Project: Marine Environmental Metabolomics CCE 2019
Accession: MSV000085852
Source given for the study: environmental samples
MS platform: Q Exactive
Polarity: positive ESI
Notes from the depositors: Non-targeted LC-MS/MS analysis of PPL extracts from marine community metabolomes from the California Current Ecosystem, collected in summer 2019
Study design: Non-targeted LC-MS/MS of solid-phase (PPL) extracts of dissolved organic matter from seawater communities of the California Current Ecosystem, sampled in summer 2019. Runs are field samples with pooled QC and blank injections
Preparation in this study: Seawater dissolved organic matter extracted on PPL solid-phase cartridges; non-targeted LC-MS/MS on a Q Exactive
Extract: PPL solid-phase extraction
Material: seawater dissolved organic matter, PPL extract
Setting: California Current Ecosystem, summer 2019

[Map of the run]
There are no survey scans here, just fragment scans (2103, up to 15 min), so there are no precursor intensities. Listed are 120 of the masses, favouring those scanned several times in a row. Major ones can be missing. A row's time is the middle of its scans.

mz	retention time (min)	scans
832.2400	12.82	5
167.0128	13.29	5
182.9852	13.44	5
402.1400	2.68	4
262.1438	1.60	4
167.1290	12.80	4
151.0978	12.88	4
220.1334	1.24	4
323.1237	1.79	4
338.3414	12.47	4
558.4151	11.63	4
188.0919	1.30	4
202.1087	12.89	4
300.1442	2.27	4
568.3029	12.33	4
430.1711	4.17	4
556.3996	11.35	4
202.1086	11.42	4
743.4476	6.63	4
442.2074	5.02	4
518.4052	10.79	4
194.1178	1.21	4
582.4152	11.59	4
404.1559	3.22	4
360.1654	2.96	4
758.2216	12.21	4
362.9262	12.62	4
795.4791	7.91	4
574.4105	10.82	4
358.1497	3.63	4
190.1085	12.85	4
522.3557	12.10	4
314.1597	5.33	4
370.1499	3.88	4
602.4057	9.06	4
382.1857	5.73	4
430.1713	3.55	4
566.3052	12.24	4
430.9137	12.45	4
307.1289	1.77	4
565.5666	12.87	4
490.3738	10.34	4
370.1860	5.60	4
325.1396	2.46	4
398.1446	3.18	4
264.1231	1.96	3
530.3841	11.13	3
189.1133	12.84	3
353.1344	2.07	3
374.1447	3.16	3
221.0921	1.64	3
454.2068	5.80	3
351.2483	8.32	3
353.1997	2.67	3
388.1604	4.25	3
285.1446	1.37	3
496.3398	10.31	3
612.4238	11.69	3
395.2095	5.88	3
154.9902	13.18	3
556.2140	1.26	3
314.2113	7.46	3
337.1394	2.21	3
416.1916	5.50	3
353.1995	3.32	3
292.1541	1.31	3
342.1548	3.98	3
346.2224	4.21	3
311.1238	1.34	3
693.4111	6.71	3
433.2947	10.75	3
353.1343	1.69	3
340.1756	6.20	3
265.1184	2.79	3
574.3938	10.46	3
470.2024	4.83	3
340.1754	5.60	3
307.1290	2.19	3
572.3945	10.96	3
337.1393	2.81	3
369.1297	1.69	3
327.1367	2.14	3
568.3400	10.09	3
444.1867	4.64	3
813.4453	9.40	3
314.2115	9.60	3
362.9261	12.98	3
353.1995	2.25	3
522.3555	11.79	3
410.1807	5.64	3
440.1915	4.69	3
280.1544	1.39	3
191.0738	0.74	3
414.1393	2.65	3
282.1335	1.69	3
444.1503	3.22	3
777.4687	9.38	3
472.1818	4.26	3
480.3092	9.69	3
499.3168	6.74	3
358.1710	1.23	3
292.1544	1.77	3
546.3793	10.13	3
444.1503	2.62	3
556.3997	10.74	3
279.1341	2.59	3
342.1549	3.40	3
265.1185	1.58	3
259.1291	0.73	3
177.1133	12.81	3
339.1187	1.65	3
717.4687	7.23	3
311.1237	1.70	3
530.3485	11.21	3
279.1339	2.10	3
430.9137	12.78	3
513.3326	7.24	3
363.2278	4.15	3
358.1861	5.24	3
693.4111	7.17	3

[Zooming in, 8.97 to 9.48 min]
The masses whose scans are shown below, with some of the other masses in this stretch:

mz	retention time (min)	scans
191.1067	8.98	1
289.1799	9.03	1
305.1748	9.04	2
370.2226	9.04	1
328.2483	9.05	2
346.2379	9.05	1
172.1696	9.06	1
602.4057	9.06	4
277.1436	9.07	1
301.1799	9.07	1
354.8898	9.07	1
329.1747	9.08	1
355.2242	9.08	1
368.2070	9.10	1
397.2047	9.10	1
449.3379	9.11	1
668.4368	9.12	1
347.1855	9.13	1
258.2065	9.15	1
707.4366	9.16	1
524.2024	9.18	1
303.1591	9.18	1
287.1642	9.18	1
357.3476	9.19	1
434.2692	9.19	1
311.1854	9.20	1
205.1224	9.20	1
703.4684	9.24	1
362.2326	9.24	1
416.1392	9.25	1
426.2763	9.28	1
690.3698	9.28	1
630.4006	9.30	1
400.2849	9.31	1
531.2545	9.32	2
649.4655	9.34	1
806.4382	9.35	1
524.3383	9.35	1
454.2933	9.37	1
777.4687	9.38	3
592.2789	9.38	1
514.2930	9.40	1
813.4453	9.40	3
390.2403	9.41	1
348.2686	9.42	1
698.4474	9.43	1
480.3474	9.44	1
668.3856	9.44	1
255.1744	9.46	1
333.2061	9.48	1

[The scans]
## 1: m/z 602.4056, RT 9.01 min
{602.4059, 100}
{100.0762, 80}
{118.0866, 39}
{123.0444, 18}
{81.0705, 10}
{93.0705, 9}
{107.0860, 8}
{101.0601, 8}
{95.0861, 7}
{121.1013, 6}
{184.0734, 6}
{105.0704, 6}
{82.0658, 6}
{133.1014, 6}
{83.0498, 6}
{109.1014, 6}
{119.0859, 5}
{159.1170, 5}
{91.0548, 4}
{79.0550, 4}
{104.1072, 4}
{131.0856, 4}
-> Tentative composition C35H56NO7+. Estimated probability 0.79.
Assigned peaks:
  79.0550 C6H7+
  81.0705 C6H9+
  82.0658 C5H8N+
  83.0498 C5H7O+
  91.0548 C7H7+
  93.0705 C7H9+
  95.0861 C7H11+
  100.0762 C5H10NO+
  101.0601 C5H9O2+
  104.1072 C5H14NO+
  105.0704 C8H9+
  107.0860 C8H11+
  109.1014 C8H13+
  118.0866 C5H12NO2+
  119.0859 C9H11+
  121.1013 C9H13+
  123.0444 C7H7O2+
  131.0856 C10H11+
  159.1170 C12H15+
  602.4059 precursor

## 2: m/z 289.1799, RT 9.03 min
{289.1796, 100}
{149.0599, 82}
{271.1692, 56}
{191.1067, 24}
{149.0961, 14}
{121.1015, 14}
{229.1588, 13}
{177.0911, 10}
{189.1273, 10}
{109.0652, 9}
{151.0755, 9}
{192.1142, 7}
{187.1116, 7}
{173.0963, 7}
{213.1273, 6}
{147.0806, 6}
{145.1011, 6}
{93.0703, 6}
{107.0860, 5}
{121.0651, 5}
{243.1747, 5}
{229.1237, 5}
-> C18H25O3+; most likely C18H24O3 as [M+H]+. No structure assigned. Estimated probability 0.89.
Assigned peaks:
  93.0703 C7H9+
  107.0860 C8H11+
  109.0652 C7H9O+
  121.0651 C8H9O+
  121.1015 C9H13+
  147.0806 C10H11O+
  149.0599 C9H9O2+
  149.0961 C10H13O+
  151.0755 C9H11O2+
  173.0963 C12H13O+
  177.0911 C11H13O2+
  187.1116 C13H15O+
  189.1273 C13H17O+
  191.1067 C12H15O2+
  213.1273 C15H17O+
  229.1237 C15H17O2+
  229.1588 C16H21O+
  243.1747 C17H23O+
  289.1796 precursor

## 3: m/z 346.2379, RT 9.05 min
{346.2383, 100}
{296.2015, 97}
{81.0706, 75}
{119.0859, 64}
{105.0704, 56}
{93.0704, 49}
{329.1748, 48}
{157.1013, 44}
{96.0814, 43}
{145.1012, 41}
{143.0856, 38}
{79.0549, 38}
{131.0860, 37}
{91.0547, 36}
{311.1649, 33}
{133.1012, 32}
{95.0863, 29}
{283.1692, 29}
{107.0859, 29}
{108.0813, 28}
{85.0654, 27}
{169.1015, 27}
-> C21H32NO3+; most likely C21H31NO3 as [M+H]+. No structure assigned. Estimated probability 0.79.
Assigned peaks:
  79.0549 C6H7+
  81.0706 C6H9+
  85.0654 C5H9O+
  91.0547 C7H7+
  93.0704 C7H9+
  95.0863 C7H11+
  96.0814 C6H10N+
  105.0704 C8H9+
  107.0859 C8H11+
  108.0813 C7H10N+
  119.0859 C9H11+
  131.0860 C10H11+
  143.0856 C11H11+
  157.1013 C12H13+
  169.1015 C13H13+
  296.2015 C20H26NO+
  346.2383 precursor

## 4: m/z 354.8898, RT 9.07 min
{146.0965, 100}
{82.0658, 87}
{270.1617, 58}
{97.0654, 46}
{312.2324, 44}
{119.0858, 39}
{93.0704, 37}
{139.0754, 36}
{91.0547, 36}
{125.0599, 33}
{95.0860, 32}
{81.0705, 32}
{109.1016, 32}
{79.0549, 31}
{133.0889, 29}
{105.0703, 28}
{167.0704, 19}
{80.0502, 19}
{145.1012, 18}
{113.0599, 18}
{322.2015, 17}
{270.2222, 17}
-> Fragments with one fitting formula: 146.0965 C10H12N+, 125.0599 C7H9O2+, 119.0858 C9H11+, 113.0599 C6H9O2+, 109.1016 C8H13+, 105.0703 C8H9+, 97.0654 C6H9O+, 95.0860 C7H11+, 93.0704 C7H9+, 91.0547 C7H7+, 82.0658 C5H8N+, 81.0705 C6H9+, 80.0502 C5H6N+, 79.0549 C6H7+. Possible markers: 91.0547 (benzyl or tropylium).

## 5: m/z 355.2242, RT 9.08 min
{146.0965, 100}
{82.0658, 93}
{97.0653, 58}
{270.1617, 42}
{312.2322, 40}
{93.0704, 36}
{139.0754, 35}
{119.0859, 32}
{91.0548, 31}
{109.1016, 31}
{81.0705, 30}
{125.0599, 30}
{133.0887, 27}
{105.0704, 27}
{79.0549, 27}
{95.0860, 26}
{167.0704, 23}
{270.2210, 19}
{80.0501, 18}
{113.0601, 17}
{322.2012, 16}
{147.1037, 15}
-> Tentative composition C16H36O6P+. This spectrum alone may not be enough to confirm it. Estimated probability 0.66.
Assigned peaks:
  79.0549 C6H7+
  81.0705 C6H9+
  91.0548 C7H7+
  93.0704 C7H9+
  95.0860 C7H11+
  97.0653 C6H9O+
  105.0704 C8H9+
  109.1016 C8H13+
  113.0601 C6H9O2+
  119.0859 C9H11+
  125.0599 C7H9O2+
  139.0754 C8H11O2+
  167.0704 C9H11O3+
Chance of each structure for C16H35O6P [M+H]+:
  CCCCOCCOP(=O)(OCCCC)OCCOCCCC (in silico): 10%
  none of these: 90%

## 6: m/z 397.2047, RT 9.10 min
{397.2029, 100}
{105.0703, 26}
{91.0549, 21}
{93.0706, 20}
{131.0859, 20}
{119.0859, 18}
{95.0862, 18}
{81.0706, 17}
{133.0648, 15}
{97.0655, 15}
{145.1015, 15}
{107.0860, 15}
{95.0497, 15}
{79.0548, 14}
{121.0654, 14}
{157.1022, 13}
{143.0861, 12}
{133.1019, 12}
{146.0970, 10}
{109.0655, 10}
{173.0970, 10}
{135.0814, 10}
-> Fragments with one fitting formula: 157.1022 C12H13+, 146.0970 C10H12N+, 143.0861 C11H11+, 135.0814 C9H11O+, 131.0859 C10H11+, 121.0654 C8H9O+, 119.0859 C9H11+, 109.0655 C7H9O+, 107.0860 C8H11+, 105.0703 C8H9+, 97.0655 C6H9O+, 95.0862 C7H11+, 95.0497 C6H7O+, 93.0706 C7H9+, 91.0549 C7H7+, 81.0706 C6H9+, 79.0548 C6H7+. Possible markers: 91.0549 (benzyl or tropylium).

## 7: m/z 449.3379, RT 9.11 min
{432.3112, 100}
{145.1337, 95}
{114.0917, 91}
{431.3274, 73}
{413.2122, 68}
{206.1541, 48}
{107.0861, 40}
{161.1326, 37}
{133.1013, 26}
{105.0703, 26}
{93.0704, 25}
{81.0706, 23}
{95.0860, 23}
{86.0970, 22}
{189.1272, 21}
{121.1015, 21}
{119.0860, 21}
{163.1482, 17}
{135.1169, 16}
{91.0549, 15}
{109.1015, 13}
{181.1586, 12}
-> Tentative composition C26H45N2O4+. Estimated probability 0.88.
Assigned peaks:
  81.0706 C6H9+
  86.0970 C5H12N+
  91.0549 C7H7+
  93.0704 C7H9+
  95.0860 C7H11+
  105.0703 C8H9+
  107.0861 C8H11+
  109.1015 C8H13+
  114.0917 C6H12NO+
  119.0860 C9H11+
  121.1015 C9H13+
  135.1169 C10H15+
  145.1337 C7H17N2O+
  161.1326 C12H17+
  163.1482 C12H19+
  181.1586 C12H21O+
  189.1272 C13H17O+
  206.1541 C13H20NO+
  431.3274 C26H43N2O3+
  432.3112 C26H42NO4+

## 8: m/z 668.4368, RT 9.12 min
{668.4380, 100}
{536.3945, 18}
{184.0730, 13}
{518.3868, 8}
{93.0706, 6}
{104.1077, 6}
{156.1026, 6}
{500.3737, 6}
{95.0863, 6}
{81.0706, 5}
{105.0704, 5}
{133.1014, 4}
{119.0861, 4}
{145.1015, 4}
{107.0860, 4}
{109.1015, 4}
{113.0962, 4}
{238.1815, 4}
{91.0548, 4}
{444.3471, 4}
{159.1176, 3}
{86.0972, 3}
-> Fragments with one fitting formula: 159.1176 C12H15+, 156.1026 C8H14NO2+, 119.0861 C9H11+, 113.0962 C7H13O+, 109.1015 C8H13+, 107.0860 C8H11+, 105.0704 C8H9+, 104.1077 C5H14NO+, 95.0863 C7H11+, 93.0706 C7H9+, 91.0548 C7H7+, 86.0972 C5H12N+, 81.0706 C6H9+. Possible markers: 104.1077 (choline), 91.0548 (benzyl or tropylium).

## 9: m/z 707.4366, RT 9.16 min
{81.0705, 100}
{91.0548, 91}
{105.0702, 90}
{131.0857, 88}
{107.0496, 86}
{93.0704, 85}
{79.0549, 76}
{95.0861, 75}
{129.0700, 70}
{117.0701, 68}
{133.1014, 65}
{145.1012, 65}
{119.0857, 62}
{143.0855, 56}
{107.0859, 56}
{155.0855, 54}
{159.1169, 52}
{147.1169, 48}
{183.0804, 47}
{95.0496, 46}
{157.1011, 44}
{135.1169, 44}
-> Tentative formulas, best first: C39H63O11+ 0.83. Top candidate: [M+H]+ of C39H62O11. If C39H63O11+: fragments: 183.0804 C13H11O+, 159.1169 C12H15+, 157.1011 C12H13+, 155.0855 C12H11+, 147.1169 C11H15+, 143.0855 C11H11+, 135.1169 C10H15+, 131.0857 C10H11+, 129.0700 C10H9+, 119.0857 C9H11+, 117.0701 C9H9+, 107.0859 C8H11+, 107.0496 C7H7O+, 105.0702 C8H9+, 95.0861 C7H11+, 95.0496 C6H7O+, 93.0704 C7H9+, 91.0548 C7H7+, 81.0705 C6H9+, 79.0549 C6H7+.

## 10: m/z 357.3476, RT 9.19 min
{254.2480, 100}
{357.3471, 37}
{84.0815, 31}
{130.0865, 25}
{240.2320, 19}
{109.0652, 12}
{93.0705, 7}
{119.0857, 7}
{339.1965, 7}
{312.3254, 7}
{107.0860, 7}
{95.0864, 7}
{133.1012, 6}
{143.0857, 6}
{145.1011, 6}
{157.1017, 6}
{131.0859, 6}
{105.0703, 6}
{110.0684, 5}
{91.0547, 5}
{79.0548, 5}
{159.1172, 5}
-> Tentative formulas, best first: C21H45N2O2+ 0.57. Top candidate: [M+H]+ of C21H44N2O2. If C21H45N2O2+: fragments: 254.2480 C16H32NO+, 159.1172 C12H15+, 131.0859 C10H11+, 130.0865 C6H12NO2+, 119.0857 C9H11+, 109.0652 C7H9O+, 107.0860 C8H11+, 105.0703 C8H9+, 95.0864 C7H11+, 93.0705 C7H9+, 91.0547 C7H7+, 84.0815 C5H10N+, 79.0548 C6H7+.

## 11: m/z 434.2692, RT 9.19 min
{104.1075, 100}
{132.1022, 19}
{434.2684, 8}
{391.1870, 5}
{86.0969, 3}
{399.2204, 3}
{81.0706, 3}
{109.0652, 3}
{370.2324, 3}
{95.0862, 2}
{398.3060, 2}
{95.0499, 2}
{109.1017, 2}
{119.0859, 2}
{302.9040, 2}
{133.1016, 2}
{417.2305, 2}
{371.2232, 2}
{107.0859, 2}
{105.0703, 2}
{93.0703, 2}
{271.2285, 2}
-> Tentative formulas, best first: C28H36NO3+ 0.78. Top candidate: [M+H]+ of C28H35NO3. If C28H36NO3+: fragment formulas: 132.1022 C6H14NO2+, 104.1075 C5H14NO+.

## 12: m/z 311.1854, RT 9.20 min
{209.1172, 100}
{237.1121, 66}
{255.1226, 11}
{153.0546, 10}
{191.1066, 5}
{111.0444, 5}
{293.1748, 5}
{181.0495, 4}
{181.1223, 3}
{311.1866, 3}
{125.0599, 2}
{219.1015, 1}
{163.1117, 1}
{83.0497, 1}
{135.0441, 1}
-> C17H27O5+; most likely C17H26O5 as [M+H]+. No structure assigned. Estimated probability 0.83.
Assigned peaks:
  111.0444 C6H7O2+
  153.0546 C8H9O3+
  181.0495 C9H9O4+
  191.1066 C12H15O2+
  209.1172 C12H17O3+
  237.1121 C13H17O4+
  311.1866 precursor

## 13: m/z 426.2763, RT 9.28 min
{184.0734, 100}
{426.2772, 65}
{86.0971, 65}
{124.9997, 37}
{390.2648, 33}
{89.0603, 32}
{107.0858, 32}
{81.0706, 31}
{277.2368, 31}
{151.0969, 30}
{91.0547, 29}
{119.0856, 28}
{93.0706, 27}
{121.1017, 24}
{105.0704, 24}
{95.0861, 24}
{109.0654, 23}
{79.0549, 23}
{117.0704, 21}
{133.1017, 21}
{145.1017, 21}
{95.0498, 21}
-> Tentative composition C23H41NO4P+. Estimated probability 0.53.
Assigned peaks:
  79.0549 C6H7+
  81.0706 C6H9+
  86.0971 C5H12N+
  91.0547 C7H7+
  93.0706 C7H9+
  95.0498 C6H7O+
  95.0861 C7H11+
  105.0704 C8H9+
  107.0858 C8H11+
  109.0654 C7H9O+
  117.0704 C9H9+
  119.0856 C9H11+
  121.1017 C9H13+
  124.9997 C2H6O4P+
  184.0734 C5H15NO4P+
  426.2772 precursor

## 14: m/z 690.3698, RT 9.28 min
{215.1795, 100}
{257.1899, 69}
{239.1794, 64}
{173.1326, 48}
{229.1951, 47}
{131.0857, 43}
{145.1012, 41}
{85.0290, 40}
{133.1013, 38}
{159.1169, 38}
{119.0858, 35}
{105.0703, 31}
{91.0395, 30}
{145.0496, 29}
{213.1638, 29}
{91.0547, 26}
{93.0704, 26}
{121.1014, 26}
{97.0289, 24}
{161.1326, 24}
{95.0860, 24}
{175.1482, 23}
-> Tentative composition C33H56NO14+.
Assigned peaks:
  85.0290 C4H5O2+
  91.0395 C3H7O3+
  91.0547 C7H7+
  93.0704 C7H9+
  95.0860 C7H11+
  97.0289 C5H5O2+
  105.0703 C8H9+
  119.0858 C9H11+
  121.1014 C9H13+
  131.0857 C10H11+
  145.0496 C6H9O4+
  159.1169 C12H15+
  161.1326 C12H17+
  173.1326 C13H17+
  175.1482 C13H19+
  213.1638 C16H21+
  215.1795 C16H23+
  229.1951 C17H25+
  239.1794 C18H23+

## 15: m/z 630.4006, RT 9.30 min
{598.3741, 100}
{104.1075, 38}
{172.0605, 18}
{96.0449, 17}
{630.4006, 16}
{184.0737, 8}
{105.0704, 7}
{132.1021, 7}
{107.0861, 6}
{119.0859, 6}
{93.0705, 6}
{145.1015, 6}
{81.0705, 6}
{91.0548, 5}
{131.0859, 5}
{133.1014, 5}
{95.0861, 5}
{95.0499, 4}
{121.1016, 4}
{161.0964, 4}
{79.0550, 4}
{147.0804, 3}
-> Tentative composition C36H56NO8+. Estimated probability 0.88.
Assigned peaks:
  81.0705 C6H9+
  91.0548 C7H7+
  93.0705 C7H9+
  95.0499 C6H7O+
  95.0861 C7H11+
  96.0449 C5H6NO+
  104.1075 C5H14NO+
  105.0704 C8H9+
  107.0861 C8H11+
  119.0859 C9H11+
  121.1016 C9H13+
  131.0859 C10H11+
  132.1021 C6H14NO2+
  172.0605 C7H10NO4+
  598.3741 C35H52NO7+
  630.4006 precursor

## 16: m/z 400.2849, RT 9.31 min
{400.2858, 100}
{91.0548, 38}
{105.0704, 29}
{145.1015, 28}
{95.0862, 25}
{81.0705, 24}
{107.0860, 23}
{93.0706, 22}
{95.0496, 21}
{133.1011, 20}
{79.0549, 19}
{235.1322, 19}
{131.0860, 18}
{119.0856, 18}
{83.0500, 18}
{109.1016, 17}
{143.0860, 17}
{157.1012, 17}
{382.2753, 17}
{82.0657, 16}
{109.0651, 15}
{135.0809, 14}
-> Ion formula C25H38NO3+; adduct and structure open. Estimated probability 1.00.
Assigned peaks:
  79.0549 C6H7+
  81.0705 C6H9+
  82.0657 C5H8N+
  83.0500 C5H7O+
  91.0548 C7H7+
  93.0706 C7H9+
  95.0496 C6H7O+
  95.0862 C7H11+
  105.0704 C8H9+
  107.0860 C8H11+
  109.0651 C7H9O+
  109.1016 C8H13+
  119.0856 C9H11+
  131.0860 C10H11+
  135.0809 C9H11O+
  143.0860 C11H11+
  157.1012 C12H13+
  382.2753 C25H36NO2+
  400.2858 precursor

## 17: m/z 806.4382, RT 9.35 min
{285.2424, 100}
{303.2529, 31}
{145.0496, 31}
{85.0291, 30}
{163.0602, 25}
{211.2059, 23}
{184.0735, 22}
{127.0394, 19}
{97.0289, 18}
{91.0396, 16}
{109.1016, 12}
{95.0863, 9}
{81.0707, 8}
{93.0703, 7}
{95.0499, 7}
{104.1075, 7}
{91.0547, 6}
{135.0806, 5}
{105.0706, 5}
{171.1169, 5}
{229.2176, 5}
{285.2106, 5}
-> C35H68NO19+; most likely C35H64O19 as [M+NH4]+. No structure assigned. Estimated probability 0.94.
Assigned peaks:
  81.0707 C6H9+
  85.0291 C4H5O2+
  91.0396 C3H7O3+
  91.0547 C7H7+
  93.0703 C7H9+
  95.0499 C6H7O+
  95.0863 C7H11+
  97.0289 C5H5O2+
  105.0706 C8H9+
  109.1016 C8H13+
  127.0394 C6H7O3+
  135.0806 C9H11O+
  145.0496 C6H9O4+
  163.0602 C6H11O5+
  171.1169 C13H15+
  211.2059 C14H27O+
  229.2176 C14H29O2+

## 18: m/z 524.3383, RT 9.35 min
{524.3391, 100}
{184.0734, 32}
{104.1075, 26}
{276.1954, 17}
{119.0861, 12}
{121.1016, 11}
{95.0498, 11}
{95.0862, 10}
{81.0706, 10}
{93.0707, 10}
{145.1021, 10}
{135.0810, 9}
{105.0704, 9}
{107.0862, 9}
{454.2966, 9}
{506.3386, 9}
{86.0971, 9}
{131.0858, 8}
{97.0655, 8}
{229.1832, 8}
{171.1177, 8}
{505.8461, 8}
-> Fragments with one fitting formula: 171.1177 C13H15+, 135.0810 C9H11O+, 131.0858 C10H11+, 121.1016 C9H13+, 119.0861 C9H11+, 107.0862 C8H11+, 105.0704 C8H9+, 104.1075 C5H14NO+, 97.0655 C6H9O+, 95.0862 C7H11+, 95.0498 C6H7O+, 93.0707 C7H9+, 86.0971 C5H12N+, 81.0706 C6H9+. Possible markers: 104.1075 (choline).

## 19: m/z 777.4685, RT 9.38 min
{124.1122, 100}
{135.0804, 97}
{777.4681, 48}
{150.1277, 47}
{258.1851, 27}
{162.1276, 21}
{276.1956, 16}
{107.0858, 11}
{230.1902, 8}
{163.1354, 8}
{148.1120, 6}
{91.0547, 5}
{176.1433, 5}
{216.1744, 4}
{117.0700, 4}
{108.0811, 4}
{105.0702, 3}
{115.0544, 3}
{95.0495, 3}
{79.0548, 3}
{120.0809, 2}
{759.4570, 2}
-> Fragments with one fitting formula: 124.1122 C8H14N+, 107.0858 C8H11+.

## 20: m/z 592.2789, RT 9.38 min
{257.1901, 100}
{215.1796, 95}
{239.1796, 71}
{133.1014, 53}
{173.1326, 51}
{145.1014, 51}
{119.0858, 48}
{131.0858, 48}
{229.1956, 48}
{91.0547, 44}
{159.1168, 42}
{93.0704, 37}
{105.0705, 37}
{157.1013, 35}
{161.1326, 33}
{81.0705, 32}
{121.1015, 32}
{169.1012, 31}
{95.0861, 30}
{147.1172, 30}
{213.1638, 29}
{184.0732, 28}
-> Fragments with one fitting formula: 173.1326 C13H17+, 161.1326 C12H17+, 157.1013 C12H13+, 147.1172 C11H15+, 131.0858 C10H11+, 121.1015 C9H13+, 119.0858 C9H11+, 105.0705 C8H9+, 95.0861 C7H11+, 93.0704 C7H9+, 91.0547 C7H7+, 81.0705 C6H9+. Possible markers: 91.0547 (benzyl or tropylium).

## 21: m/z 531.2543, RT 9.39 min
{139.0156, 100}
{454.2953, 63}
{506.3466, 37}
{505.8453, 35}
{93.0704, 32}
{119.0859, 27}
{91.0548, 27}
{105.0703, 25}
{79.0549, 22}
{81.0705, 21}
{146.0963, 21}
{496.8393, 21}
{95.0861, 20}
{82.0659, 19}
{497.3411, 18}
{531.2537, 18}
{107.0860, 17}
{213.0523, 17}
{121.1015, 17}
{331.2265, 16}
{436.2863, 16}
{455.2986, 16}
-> Fragments with one fitting formula: 121.1015 C9H13+, 119.0859 C9H11+, 107.0860 C8H11+, 105.0703 C8H9+, 95.0861 C7H11+, 93.0704 C7H9+, 91.0548 C7H7+, 82.0659 C5H8N+, 81.0705 C6H9+, 79.0549 C6H7+. Possible markers: 91.0548 (benzyl or tropylium).

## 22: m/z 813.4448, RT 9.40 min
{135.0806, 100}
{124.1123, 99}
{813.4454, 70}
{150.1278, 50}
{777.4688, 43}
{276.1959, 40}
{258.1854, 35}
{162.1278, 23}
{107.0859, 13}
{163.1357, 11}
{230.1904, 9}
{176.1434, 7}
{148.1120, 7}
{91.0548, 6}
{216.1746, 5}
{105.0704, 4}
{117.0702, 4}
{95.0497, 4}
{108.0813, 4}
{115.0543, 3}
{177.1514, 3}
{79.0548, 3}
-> Fragments with one fitting formula: 162.1278 C11H16N+, 150.1278 C10H16N+, 135.0806 C9H11O+, 124.1123 C8H14N+, 107.0859 C8H11+, 91.0548 C7H7+.

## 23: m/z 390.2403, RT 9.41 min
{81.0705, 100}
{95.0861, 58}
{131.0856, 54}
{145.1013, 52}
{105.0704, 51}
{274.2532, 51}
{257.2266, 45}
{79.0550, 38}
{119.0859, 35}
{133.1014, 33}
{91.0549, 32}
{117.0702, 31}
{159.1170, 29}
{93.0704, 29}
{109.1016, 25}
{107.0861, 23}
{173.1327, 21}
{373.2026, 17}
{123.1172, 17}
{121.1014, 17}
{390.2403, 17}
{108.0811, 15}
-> Fragments with one fitting formula: 173.1327 C13H17+, 159.1170 C12H15+, 131.0856 C10H11+, 123.1172 C9H15+, 121.1014 C9H13+, 119.0859 C9H11+, 117.0702 C9H9+, 109.1016 C8H13+, 108.0811 C7H10N+, 107.0861 C8H11+, 105.0704 C8H9+, 95.0861 C7H11+, 93.0704 C7H9+, 91.0549 C7H7+, 81.0705 C6H9+, 79.0550 C6H7+. Possible markers: 91.0549 (benzyl or tropylium).

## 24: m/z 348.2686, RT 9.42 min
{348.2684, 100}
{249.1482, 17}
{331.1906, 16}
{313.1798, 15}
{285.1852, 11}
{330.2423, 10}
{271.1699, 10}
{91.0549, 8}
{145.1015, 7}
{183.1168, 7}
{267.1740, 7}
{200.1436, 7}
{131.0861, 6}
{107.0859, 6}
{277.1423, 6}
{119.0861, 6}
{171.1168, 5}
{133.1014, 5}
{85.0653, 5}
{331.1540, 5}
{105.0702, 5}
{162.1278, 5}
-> Tentative composition C25H34N+. Another ion of the same compound would help confirm this. Estimated probability 0.65.
Assigned peaks:
  91.0549 C7H7+
  105.0702 C8H9+
  107.0859 C8H11+
  119.0861 C9H11+
  131.0861 C10H11+
  162.1278 C11H16N+
  171.1168 C13H15+
  183.1168 C14H15+
  200.1436 C14H18N+
  348.2684 precursor

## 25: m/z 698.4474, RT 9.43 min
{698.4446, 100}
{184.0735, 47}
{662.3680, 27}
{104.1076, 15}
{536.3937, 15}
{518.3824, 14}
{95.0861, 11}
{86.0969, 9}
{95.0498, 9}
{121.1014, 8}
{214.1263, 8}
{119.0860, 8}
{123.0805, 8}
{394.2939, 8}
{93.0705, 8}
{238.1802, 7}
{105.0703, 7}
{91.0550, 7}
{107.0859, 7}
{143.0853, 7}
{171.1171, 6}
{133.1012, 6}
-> Fragments with one fitting formula: 171.1171 C13H15+, 123.0805 C8H11O+, 121.1014 C9H13+, 119.0860 C9H11+, 107.0859 C8H11+, 105.0703 C8H9+, 104.1076 C5H14NO+, 95.0861 C7H11+, 95.0498 C6H7O+, 93.0705 C7H9+, 91.0550 C7H7+, 86.0969 C5H12N+. Possible markers: 104.1076 (choline).

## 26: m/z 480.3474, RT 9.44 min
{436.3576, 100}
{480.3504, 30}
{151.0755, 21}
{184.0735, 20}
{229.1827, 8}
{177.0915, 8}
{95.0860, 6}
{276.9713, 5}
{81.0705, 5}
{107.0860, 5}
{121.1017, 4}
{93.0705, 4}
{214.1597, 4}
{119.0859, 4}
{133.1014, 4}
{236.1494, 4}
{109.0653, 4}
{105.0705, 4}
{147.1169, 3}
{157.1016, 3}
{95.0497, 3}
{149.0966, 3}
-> Tentative composition C31H46NO3+. Estimated probability 0.67.
Assigned peaks:
  81.0705 C6H9+
  93.0705 C7H9+
  95.0860 C7H11+
  107.0860 C8H11+
  119.0859 C9H11+
  121.1017 C9H13+
  151.0755 C9H11O2+
  177.0915 C11H13O2+
  214.1597 C15H20N+
  436.3576 C30H46NO+
  480.3504 precursor
Chance of each structure for C31H45NO3 [M+H]+:
  CC1(C)CCC2(C(=O)O)CCC3(C)C(=CCC4C5(C)Cc6cnoc6C(C)(C)C5CCC43C)C2C1: 27%
  CC1CCC2(C(=O)O)CCC3(C)C(=CCC4C5(C)Cc6cnoc6C(C)(C)C5CCC43C)C2C1C: 14%
  none of these: 59%

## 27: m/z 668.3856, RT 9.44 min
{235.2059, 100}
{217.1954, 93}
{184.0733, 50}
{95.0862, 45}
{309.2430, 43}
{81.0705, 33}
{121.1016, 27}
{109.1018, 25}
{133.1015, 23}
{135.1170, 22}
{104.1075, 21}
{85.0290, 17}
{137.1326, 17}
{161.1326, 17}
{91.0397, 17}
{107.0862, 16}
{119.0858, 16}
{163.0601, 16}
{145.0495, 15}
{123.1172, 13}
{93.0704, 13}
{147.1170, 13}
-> Fragments with one fitting formula: 161.1326 C12H17+, 147.1170 C11H15+, 137.1326 C10H17+, 135.1170 C10H15+, 123.1172 C9H15+, 121.1016 C9H13+, 119.0858 C9H11+, 109.1018 C8H13+, 107.0862 C8H11+, 104.1075 C5H14NO+, 95.0862 C7H11+, 93.0704 C7H9+, 91.0397 C3H7O3+, 85.0290 C4H5O2+, 81.0705 C6H9+. Possible markers: 104.1075 (choline).

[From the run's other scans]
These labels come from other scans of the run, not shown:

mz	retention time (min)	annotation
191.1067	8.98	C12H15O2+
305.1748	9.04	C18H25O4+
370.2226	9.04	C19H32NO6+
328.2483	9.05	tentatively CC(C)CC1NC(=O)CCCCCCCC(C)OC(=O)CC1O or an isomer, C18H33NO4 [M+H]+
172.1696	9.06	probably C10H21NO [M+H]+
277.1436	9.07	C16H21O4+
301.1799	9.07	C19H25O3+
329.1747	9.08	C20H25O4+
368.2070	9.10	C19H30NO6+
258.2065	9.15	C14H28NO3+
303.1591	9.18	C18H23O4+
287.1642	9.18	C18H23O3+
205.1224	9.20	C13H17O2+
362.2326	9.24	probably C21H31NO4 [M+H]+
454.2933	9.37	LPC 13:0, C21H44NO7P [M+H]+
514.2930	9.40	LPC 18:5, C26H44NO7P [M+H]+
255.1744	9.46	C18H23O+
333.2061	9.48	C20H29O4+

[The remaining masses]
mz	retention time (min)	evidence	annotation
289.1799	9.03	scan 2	probably C18H24O3 [M+H]+
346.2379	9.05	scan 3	probably C21H31NO3 [M+H]+
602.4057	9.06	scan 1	tentatively C35H56NO7+
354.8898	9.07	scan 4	unlabelled
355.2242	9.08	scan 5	tentatively C16H36O6P+
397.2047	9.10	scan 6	unlabelled
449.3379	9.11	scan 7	tentatively C26H45N2O4+
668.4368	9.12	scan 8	unlabelled
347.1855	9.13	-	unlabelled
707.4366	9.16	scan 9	unlabelled
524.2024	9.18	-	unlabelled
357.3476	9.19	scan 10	unlabelled
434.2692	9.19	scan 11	unlabelled
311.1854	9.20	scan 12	probably C17H26O5 [M+H]+
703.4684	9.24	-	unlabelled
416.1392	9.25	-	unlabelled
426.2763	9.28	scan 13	tentatively C23H41NO4P+
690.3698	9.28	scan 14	tentatively C33H56NO14+
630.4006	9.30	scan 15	tentatively C36H56NO8+
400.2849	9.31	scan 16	C25H38NO3+
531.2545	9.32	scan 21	unlabelled
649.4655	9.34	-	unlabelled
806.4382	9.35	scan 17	probably C35H64O19 [M+NH4]+
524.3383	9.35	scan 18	unlabelled
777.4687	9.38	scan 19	unlabelled
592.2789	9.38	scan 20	unlabelled
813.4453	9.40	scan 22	unlabelled
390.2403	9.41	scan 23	unlabelled
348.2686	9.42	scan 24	tentatively C25H34N+
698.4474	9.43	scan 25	unlabelled
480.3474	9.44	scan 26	tentatively C31H46NO3+
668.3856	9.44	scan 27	unlabelled